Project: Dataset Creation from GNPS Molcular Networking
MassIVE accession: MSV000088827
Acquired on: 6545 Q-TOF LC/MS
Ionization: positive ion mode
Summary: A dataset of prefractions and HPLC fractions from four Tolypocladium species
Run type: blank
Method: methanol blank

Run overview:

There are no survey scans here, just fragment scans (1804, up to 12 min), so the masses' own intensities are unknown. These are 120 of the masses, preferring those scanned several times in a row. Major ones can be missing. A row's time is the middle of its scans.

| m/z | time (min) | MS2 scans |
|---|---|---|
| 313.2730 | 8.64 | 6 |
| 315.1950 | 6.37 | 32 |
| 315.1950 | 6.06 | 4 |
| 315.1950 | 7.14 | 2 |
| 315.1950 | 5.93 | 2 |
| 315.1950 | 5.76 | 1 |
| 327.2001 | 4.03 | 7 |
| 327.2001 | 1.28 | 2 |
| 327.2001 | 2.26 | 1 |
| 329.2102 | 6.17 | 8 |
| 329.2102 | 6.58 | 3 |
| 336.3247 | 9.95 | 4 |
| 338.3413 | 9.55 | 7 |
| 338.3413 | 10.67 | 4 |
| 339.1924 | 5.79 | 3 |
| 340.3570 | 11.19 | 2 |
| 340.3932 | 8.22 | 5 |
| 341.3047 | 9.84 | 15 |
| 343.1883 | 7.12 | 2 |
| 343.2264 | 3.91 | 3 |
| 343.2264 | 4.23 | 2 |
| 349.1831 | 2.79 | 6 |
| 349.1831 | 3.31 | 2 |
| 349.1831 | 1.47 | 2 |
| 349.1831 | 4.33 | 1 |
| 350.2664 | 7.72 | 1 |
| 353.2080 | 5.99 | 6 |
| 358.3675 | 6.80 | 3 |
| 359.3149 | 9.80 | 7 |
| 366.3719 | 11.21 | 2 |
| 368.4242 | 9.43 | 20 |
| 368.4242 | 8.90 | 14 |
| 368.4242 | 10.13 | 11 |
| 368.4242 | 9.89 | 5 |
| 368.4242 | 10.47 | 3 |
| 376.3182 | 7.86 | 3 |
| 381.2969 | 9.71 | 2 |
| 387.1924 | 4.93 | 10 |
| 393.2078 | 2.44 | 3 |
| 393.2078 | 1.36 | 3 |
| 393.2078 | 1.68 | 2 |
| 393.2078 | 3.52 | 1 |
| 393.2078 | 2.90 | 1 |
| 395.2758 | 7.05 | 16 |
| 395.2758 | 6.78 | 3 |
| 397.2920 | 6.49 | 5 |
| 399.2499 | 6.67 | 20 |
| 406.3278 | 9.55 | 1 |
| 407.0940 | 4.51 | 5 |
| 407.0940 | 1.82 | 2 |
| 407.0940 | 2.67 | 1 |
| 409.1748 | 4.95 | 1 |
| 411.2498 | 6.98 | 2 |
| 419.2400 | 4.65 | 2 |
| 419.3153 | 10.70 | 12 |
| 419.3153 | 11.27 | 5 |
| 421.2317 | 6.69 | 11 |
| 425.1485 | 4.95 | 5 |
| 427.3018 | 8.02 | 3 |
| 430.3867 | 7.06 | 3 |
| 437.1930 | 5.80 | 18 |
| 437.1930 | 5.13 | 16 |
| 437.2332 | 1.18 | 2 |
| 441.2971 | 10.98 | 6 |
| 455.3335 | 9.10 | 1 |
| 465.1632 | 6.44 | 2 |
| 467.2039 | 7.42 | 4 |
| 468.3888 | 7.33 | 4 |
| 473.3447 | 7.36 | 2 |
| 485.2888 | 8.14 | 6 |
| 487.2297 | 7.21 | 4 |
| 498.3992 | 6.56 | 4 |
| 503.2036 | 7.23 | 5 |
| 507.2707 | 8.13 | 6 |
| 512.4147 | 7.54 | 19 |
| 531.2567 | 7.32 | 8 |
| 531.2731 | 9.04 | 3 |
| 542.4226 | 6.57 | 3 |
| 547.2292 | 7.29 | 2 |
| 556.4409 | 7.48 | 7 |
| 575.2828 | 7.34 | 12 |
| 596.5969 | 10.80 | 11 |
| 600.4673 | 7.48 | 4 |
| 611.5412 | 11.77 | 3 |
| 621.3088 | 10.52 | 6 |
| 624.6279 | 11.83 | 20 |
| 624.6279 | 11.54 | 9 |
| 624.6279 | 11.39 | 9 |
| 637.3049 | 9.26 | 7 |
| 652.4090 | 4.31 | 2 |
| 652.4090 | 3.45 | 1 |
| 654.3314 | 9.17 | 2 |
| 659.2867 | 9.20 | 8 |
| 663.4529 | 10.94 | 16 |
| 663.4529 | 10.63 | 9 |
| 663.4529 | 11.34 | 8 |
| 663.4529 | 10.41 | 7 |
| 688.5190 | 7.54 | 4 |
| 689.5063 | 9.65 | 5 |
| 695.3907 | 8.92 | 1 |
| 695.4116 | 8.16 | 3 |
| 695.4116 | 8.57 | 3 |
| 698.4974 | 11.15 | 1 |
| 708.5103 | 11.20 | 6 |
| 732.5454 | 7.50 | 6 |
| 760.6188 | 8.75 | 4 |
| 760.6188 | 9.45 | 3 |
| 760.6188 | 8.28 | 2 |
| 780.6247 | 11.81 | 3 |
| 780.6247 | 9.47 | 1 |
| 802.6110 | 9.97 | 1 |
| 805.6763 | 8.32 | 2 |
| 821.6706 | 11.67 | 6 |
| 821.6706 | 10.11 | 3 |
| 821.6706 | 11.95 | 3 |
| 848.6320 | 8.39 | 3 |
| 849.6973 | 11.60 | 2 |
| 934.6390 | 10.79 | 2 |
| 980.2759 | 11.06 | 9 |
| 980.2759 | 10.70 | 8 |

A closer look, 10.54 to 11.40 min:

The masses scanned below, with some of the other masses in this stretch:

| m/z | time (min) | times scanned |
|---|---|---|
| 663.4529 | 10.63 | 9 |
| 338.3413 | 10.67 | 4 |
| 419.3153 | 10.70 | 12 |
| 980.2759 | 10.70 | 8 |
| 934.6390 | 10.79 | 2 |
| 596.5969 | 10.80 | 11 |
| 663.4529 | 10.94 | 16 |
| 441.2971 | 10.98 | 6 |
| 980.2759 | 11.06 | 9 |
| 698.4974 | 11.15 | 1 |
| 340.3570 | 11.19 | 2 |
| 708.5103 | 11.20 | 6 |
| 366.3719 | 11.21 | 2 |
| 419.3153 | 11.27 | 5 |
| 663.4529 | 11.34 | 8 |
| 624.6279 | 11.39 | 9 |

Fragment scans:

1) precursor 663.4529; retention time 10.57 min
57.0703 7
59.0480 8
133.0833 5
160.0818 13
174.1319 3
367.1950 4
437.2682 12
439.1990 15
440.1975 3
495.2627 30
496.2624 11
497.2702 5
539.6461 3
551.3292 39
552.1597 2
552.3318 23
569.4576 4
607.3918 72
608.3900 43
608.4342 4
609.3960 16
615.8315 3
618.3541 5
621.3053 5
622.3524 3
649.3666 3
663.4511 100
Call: Tentatively Tris(2,4-di-tert-butylphenyl)phosphate, CC(C)(C)c1ccc(OP(=O)(Oc2ccc(C(C)(C)C)cc2C(C)(C)C)Oc2ccc(C(C)(C)C)cc2C(C)(C)C)c(C(C)(C)C)c1 or a related isomer (C42H63O4P, [M+H]+). This scan alone may not settle the call.
Assigned peaks: 57.0703 = C4H9+; 495.2627 = C30H40O4P+; 551.3292 = C34H48O4P+; 607.3918 = C38H56O4P+ (loss of C4H8); 663.4511 = precursor
Possible structures for C42H63O4P [M+H]+ (probability): 36% Tris(2,4-di-tert-butylphenyl)phosphate, CC(C)(C)c1ccc(OP(=O)(Oc2ccc(C(C)(C)C)cc2C(C)(C)C)Oc2ccc(C(C)(C)C)cc2C(C)(C)C)c(C(C)(C)C)c1; 4% tris(2,6-ditert-butylphenyl) phosphate, CC(C)(C)c1cccc(C(C)(C)C)c1OP(=O)(Oc1c(C(C)(C)C)cccc1C(C)(C)C)Oc1c(C(C)(C)C)cccc1C(C)(C)C; 60% none of these

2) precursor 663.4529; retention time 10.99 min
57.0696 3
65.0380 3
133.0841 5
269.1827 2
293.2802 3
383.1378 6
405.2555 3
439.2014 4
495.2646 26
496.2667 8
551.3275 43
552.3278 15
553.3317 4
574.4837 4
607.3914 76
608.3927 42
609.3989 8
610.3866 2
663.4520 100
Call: Likely Tris(2,4-di-tert-butylphenyl)phosphate, CC(C)(C)c1ccc(OP(=O)(Oc2ccc(C(C)(C)C)cc2C(C)(C)C)Oc2ccc(C(C)(C)C)cc2C(C)(C)C)c(C(C)(C)C)c1 (C42H63O4P, [M+H]+).
Assigned peaks: 57.0696 = C4H9+ (piece *C(C)(C)C); 383.1378 = C22H24O4P+; 405.2555 = C24H38O3P+; 439.2014 = C26H32O4P+; 495.2646 = C30H40O4P+; 551.3275 = C34H48O4P+; 607.3914 = C38H56O4P+ (loss of C4H8); 663.4520 = precursor
Possible structures for C42H63O4P [M+H]+ (probability): 87% Tris(2,4-di-tert-butylphenyl)phosphate, CC(C)(C)c1ccc(OP(=O)(Oc2ccc(C(C)(C)C)cc2C(C)(C)C)Oc2ccc(C(C)(C)C)cc2C(C)(C)C)c(C(C)(C)C)c1; 13% none of these

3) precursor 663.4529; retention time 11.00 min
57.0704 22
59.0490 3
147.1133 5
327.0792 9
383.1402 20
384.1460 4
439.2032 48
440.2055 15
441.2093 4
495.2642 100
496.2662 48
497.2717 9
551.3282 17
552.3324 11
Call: Likely Tris(2,4-di-tert-butylphenyl)phosphate, CC(C)(C)c1ccc(OP(=O)(Oc2ccc(C(C)(C)C)cc2C(C)(C)C)Oc2ccc(C(C)(C)C)cc2C(C)(C)C)c(C(C)(C)C)c1 (C42H63O4P, [M+H]+).
Assigned peaks: 57.0704 = C4H9+ (piece *C(C)(C)C); 383.1402 = C22H24O4P+; 439.2032 = C26H32O4P+; 495.2642 = C30H40O4P+; 551.3282 = C34H48O4P+; 552.3324 = C34H49O4P+•
Possible structures for C42H63O4P [M+H]+ (probability): 81% Tris(2,4-di-tert-butylphenyl)phosphate, CC(C)(C)c1ccc(OP(=O)(Oc2ccc(C(C)(C)C)cc2C(C)(C)C)Oc2ccc(C(C)(C)C)cc2C(C)(C)C)c(C(C)(C)C)c1; 19% none of these

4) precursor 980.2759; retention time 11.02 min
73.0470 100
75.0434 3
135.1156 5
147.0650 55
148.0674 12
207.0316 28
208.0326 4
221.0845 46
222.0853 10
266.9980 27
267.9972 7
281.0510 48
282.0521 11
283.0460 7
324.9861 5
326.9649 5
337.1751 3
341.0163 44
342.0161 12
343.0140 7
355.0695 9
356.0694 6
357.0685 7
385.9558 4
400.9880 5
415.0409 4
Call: Reads as siloxane background ion.

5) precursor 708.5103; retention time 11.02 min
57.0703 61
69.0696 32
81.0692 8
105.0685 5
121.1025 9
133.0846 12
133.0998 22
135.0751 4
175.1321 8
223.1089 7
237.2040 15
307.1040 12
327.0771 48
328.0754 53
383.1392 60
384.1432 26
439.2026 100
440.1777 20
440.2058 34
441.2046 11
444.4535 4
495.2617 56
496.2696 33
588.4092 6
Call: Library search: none. Formula: undetermined. Fragments with one fitting formula: 81.0692 C6H9+, 69.0696 C5H9+, 57.0703 C4H9+.

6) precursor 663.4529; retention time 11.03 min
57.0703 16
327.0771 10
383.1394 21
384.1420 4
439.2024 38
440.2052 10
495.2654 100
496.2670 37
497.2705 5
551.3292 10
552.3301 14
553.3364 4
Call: Likely Tris(2,4-di-tert-butylphenyl)phosphate, CC(C)(C)c1ccc(OP(=O)(Oc2ccc(C(C)(C)C)cc2C(C)(C)C)Oc2ccc(C(C)(C)C)cc2C(C)(C)C)c(C(C)(C)C)c1 (C42H63O4P, [M+H]+). Class: Organic phosphoric acids and derivatives.
Assigned peaks: 57.0703 = C4H9+ (piece *C(C)(C)C); 327.0771 = C18H16O4P+; 383.1394 = C22H24O4P+; 439.2024 = C26H32O4P+; 495.2654 = C30H40O4P+; 551.3292 = C34H48O4P+
Possible structures for C42H63O4P [M+H]+ (probability): 82% Tris(2,4-di-tert-butylphenyl)phosphate, CC(C)(C)c1ccc(OP(=O)(Oc2ccc(C(C)(C)C)cc2C(C)(C)C)Oc2ccc(C(C)(C)C)cc2C(C)(C)C)c(C(C)(C)C)c1; 18% none of these

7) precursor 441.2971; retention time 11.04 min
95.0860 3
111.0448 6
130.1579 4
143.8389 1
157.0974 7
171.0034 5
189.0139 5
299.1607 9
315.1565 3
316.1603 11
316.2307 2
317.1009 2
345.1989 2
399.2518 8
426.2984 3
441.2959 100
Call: Likely formula C26H42O4 ([M+Na]+, ion C26H42NaO4+).

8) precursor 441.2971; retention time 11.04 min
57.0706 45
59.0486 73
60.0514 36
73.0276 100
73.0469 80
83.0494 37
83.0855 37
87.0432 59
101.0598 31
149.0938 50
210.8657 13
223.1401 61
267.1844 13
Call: Likely formula C26H42O4 ([M+Na]+, ion C26H42NaO4+). This scan alone may not settle the call.
Assigned peaks: 57.0706 = C4H9+; 59.0486 = C3H7O+; 73.0276 = C3H5O2+; 83.0494 = C5H7O+; 83.0855 = C6H11+; 87.0432 = C4H7O2+; 101.0598 = C5H9O2+; 149.0938 = C8H14NaO+

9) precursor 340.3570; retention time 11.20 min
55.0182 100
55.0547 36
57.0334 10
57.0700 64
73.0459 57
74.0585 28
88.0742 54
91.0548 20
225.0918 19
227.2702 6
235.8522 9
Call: Best ion formula, uncertain: C22H46NO+.
Assigned peaks: 55.0182 = C3H3O+; 55.0547 = C4H7+; 57.0334 = C3H5O+; 57.0700 = C4H9+
Possible structures for C22H45NO [M+H]+ (probability): 22% Docosanamide, CCCCCCCCCCCCCCCCCCCCCC(N)=O; 78% none of these

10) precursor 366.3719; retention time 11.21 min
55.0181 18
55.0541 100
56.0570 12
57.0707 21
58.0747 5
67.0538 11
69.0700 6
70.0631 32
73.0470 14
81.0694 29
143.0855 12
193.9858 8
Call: The ion is C24H48NO+. This scan alone may not settle the call.
Assigned peaks: 55.0181 = C3H3O+; 55.0541 = C4H7+; 57.0707 = C4H9+; 67.0538 = C5H7+; 69.0700 = C5H9+; 81.0694 = C6H9+

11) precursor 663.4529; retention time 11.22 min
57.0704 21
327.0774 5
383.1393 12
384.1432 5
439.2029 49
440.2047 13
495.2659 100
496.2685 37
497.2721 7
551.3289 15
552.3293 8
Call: [M+H]+ of C42H63O4P; probably Tris(2,4-di-tert-butylphenyl)phosphate, CC(C)(C)c1ccc(OP(=O)(Oc2ccc(C(C)(C)C)cc2C(C)(C)C)Oc2ccc(C(C)(C)C)cc2C(C)(C)C)c(C(C)(C)C)c1 or a near isomer. Class: Organic phosphoric acids and derivatives.
Assigned peaks: 57.0704 = C4H9+; 327.0774 = C18H16O4P+; 383.1393 = C22H24O4P+; 439.2029 = C26H32O4P+; 495.2659 = C30H40O4P+; 551.3289 = C34H48O4P+
Possible structures for C42H63O4P [M+H]+ (probability): 41% Tris(2,4-di-tert-butylphenyl)phosphate, CC(C)(C)c1ccc(OP(=O)(Oc2ccc(C(C)(C)C)cc2C(C)(C)C)Oc2ccc(C(C)(C)C)cc2C(C)(C)C)c(C(C)(C)C)c1; 3% tris(3,5-ditert-butylphenyl) phosphate, CC(C)(C)c1cc(OP(=O)(Oc2cc(C(C)(C)C)cc(C(C)(C)C)c2)Oc2cc(C(C)(C)C)cc(C(C)(C)C)c2)cc(C(C)(C)C)c1; 56% none of these

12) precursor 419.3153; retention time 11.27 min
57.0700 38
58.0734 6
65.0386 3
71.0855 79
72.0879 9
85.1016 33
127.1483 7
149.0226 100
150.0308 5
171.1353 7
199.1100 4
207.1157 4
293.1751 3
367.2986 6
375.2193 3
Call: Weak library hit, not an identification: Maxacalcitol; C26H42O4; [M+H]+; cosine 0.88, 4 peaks. Ranked ion formulas (unconfirmed): C26H43O4+, score 0.80. Assuming C26H43O4+: fragment formulas: 149.0226 C8H5O3+, 127.1483 C9H19+, 85.1016 C6H13+, 71.0855 C5H11+, 57.0700 C4H9+.

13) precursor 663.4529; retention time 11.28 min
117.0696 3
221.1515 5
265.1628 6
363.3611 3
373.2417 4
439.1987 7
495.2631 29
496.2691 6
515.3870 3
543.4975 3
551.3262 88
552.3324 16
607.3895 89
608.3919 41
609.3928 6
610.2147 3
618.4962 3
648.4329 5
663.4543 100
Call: Likely Tris(2,4-di-tert-butylphenyl)phosphate, CC(C)(C)c1ccc(OP(=O)(Oc2ccc(C(C)(C)C)cc2C(C)(C)C)Oc2ccc(C(C)(C)C)cc2C(C)(C)C)c(C(C)(C)C)c1 (C42H63O4P, [M+H]+).
Assigned peaks: 495.2631 = C30H40O4P+; 551.3262 = C34H48O4P+; 607.3895 = C38H56O4P+ (loss of C4H8); 663.4543 = precursor
Possible structures for C42H63O4P [M+H]+ (probability): 86% Tris(2,4-di-tert-butylphenyl)phosphate, CC(C)(C)c1ccc(OP(=O)(Oc2ccc(C(C)(C)C)cc2C(C)(C)C)Oc2ccc(C(C)(C)C)cc2C(C)(C)C)c(C(C)(C)C)c1; 14% none of these

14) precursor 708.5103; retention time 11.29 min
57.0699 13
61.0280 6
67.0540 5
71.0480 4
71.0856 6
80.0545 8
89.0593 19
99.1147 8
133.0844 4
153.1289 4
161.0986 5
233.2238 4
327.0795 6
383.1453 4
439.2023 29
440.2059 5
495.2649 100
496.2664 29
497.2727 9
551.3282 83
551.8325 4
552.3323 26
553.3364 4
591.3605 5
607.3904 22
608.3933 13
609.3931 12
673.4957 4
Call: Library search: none. Formula: undetermined. Fragments with one fitting formula: 89.0593 C4H9O2+, 71.0856 C5H11+, 67.0540 C5H7+, 61.0280 C2H5O2+, 57.0699 C4H9+.

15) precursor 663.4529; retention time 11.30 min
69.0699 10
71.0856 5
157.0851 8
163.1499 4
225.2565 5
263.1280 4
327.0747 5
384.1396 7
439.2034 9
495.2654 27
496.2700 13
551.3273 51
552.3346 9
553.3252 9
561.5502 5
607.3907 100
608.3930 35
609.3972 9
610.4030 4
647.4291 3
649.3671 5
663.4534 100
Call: Likely Tris(2,4-di-tert-butylphenyl)phosphate, CC(C)(C)c1ccc(OP(=O)(Oc2ccc(C(C)(C)C)cc2C(C)(C)C)Oc2ccc(C(C)(C)C)cc2C(C)(C)C)c(C(C)(C)C)c1 (C42H63O4P, [M+H]+).
Assigned peaks: 69.0699 = C5H9+; 71.0856 = C5H11+; 225.2565 = C16H33+; 439.2034 = C26H32O4P+; 495.2654 = C30H40O4P+; 551.3273 = C34H48O4P+; 607.3907 = C38H56O4P+ (loss of C4H8); 663.4534 = precursor
Possible structures for C42H63O4P [M+H]+ (probability): 86% Tris(2,4-di-tert-butylphenyl)phosphate, CC(C)(C)c1ccc(OP(=O)(Oc2ccc(C(C)(C)C)cc2C(C)(C)C)Oc2ccc(C(C)(C)C)cc2C(C)(C)C)c(C(C)(C)C)c1; 14% none of these

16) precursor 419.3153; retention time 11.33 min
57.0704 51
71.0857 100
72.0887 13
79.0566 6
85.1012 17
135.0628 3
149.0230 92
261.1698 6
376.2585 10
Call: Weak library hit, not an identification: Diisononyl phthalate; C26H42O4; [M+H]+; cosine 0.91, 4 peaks. Ranked ion formulas (unconfirmed): C26H43O4+, score 0.77. The first would be C26H42O4 as [M+H]+. Assuming C26H43O4+: peaks explained: 149.0230 C8H5O3+, 85.1012 C6H13+, 71.0857 C5H11+, 57.0704 C4H9+.

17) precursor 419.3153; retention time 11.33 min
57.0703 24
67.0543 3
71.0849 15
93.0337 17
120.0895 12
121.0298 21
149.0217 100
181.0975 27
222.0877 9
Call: The ion is C26H43O4+. This scan alone may not settle the call. Much of the strong signal is not assigned to this ion.

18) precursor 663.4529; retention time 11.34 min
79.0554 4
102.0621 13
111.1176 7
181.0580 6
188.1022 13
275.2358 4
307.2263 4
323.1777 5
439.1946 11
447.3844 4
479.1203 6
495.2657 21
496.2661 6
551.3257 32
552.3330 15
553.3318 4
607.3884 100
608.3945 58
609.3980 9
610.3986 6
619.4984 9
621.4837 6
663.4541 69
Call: Likely Tris(2,4-di-tert-butylphenyl)phosphate, CC(C)(C)c1ccc(OP(=O)(Oc2ccc(C(C)(C)C)cc2C(C)(C)C)Oc2ccc(C(C)(C)C)cc2C(C)(C)C)c(C(C)(C)C)c1 (C42H63O4P, [M+H]+).
Assigned peaks: 111.1176 = C8H15+; 275.2358 = C19H31O+; 495.2657 = C30H40O4P+; 551.3257 = C34H48O4P+; 552.3330 = C34H49O4P+•; 607.3884 = C38H56O4P+ (loss of C4H8); 608.3945 = C38H57O4P+•; 663.4541 = precursor
Possible structures for C42H63O4P [M+H]+ (probability): 85% Tris(2,4-di-tert-butylphenyl)phosphate, CC(C)(C)c1ccc(OP(=O)(Oc2ccc(C(C)(C)C)cc2C(C)(C)C)Oc2ccc(C(C)(C)C)cc2C(C)(C)C)c(C(C)(C)C)c1; 15% none of these

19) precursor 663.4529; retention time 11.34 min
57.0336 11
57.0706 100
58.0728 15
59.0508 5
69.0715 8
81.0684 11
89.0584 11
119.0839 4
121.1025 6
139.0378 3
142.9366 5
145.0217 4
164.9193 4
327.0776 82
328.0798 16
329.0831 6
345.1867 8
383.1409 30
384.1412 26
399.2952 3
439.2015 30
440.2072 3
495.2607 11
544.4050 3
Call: Likely formula C42H63O4P ([M+H]+, ion C42H64O4P+). This scan alone may not settle the call.
Assigned peaks: 57.0336 = C3H5O+; 57.0706 = C4H9+; 327.0776 = C18H16O4P+; 383.1409 = C22H24O4P+; 439.2015 = C26H32O4P+
Possible structures for C42H63O4P [M+H]+ (probability): 13% Tris(2,4-di-tert-butylphenyl)phosphate, CC(C)(C)c1ccc(OP(=O)(Oc2ccc(C(C)(C)C)cc2C(C)(C)C)Oc2ccc(C(C)(C)C)cc2C(C)(C)C)c(C(C)(C)C)c1; 87% none of these

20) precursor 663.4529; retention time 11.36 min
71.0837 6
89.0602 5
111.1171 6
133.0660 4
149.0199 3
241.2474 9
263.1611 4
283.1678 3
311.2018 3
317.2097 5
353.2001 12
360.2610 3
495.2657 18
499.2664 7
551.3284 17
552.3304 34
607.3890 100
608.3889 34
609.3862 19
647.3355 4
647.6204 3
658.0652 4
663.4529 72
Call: Likely formula C42H63O4P ([M+H]+, ion C42H64O4P+).
Assigned peaks: 111.1171 = C8H15+; 495.2657 = C30H40O4P+; 551.3284 = C34H48O4P+; 607.3890 = C38H56O4P+ (loss of C4H8); 663.4529 = precursor
Possible structures for C42H63O4P [M+H]+ (probability): 15% Tris(2,4-di-tert-butylphenyl)phosphate, CC(C)(C)c1ccc(OP(=O)(Oc2ccc(C(C)(C)C)cc2C(C)(C)C)Oc2ccc(C(C)(C)C)cc2C(C)(C)C)c(C(C)(C)C)c1; 85% none of these

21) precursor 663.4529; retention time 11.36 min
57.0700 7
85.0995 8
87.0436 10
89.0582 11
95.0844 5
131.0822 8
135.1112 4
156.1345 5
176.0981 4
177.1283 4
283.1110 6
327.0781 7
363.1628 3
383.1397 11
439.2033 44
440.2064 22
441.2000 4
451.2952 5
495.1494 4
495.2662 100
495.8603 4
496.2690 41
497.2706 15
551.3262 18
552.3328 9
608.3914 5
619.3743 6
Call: [M+H]+ of C42H63O4P; probably Tris(2,4-di-tert-butylphenyl)phosphate, CC(C)(C)c1ccc(OP(=O)(Oc2ccc(C(C)(C)C)cc2C(C)(C)C)Oc2ccc(C(C)(C)C)cc2C(C)(C)C)c(C(C)(C)C)c1 or a near isomer. Class: Organic phosphoric acids and derivatives.
Assigned peaks: 57.0700 = C4H9+; 95.0844 = C7H11+; 283.1110 = C21H15O+; 383.1397 = C22H24O4P+; 439.2033 = C26H32O4P+; 451.2952 = C26H44O4P+; 495.2662 = C30H40O4P+; 551.3262 = C34H48O4P+
Possible structures for C42H63O4P [M+H]+ (probability): 39% Tris(2,4-di-tert-butylphenyl)phosphate, CC(C)(C)c1ccc(OP(=O)(Oc2ccc(C(C)(C)C)cc2C(C)(C)C)Oc2ccc(C(C)(C)C)cc2C(C)(C)C)c(C(C)(C)C)c1; 3% tris(3,5-ditert-butylphenyl) phosphate, CC(C)(C)c1cc(OP(=O)(Oc2cc(C(C)(C)C)cc(C(C)(C)C)c2)Oc2cc(C(C)(C)C)cc(C(C)(C)C)c2)cc(C(C)(C)C)c1; 58% none of these

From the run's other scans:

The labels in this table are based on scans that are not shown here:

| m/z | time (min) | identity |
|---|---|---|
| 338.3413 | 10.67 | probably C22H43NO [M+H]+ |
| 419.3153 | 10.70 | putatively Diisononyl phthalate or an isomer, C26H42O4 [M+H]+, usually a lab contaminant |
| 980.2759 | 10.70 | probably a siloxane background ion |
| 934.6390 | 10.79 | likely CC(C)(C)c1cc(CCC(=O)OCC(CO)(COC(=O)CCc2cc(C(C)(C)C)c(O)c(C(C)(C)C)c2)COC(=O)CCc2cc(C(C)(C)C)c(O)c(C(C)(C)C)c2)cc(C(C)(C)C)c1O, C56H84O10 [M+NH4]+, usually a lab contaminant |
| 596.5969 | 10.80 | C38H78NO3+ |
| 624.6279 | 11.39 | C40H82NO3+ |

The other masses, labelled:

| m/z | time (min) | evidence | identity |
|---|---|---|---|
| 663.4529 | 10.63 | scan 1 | tentatively Tris(2,4-di-tert-butylphenyl)phosphate or an isomer, C42H63O4P [M+H]+, usually a lab contaminant |
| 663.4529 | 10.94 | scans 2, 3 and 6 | likely Tris(2,4-di-tert-butylphenyl)phosphate, C42H63O4P [M+H]+, usually a lab contaminant |
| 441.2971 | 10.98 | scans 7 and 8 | probably C26H42O4 [M+Na]+ |
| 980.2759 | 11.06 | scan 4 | probably a siloxane background ion |
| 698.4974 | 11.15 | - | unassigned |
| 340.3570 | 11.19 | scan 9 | tentatively C22H46NO+ |
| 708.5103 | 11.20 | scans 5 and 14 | unassigned |
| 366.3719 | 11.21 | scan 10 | probably C24H48NO+ |
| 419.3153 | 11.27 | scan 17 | probably C26H43O4+ (the spectrum may be mixed) |
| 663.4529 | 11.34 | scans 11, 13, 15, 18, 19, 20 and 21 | likely Tris(2,4-di-tert-butylphenyl)phosphate or an isomer, C42H63O4P [M+H]+, usually a lab contaminant |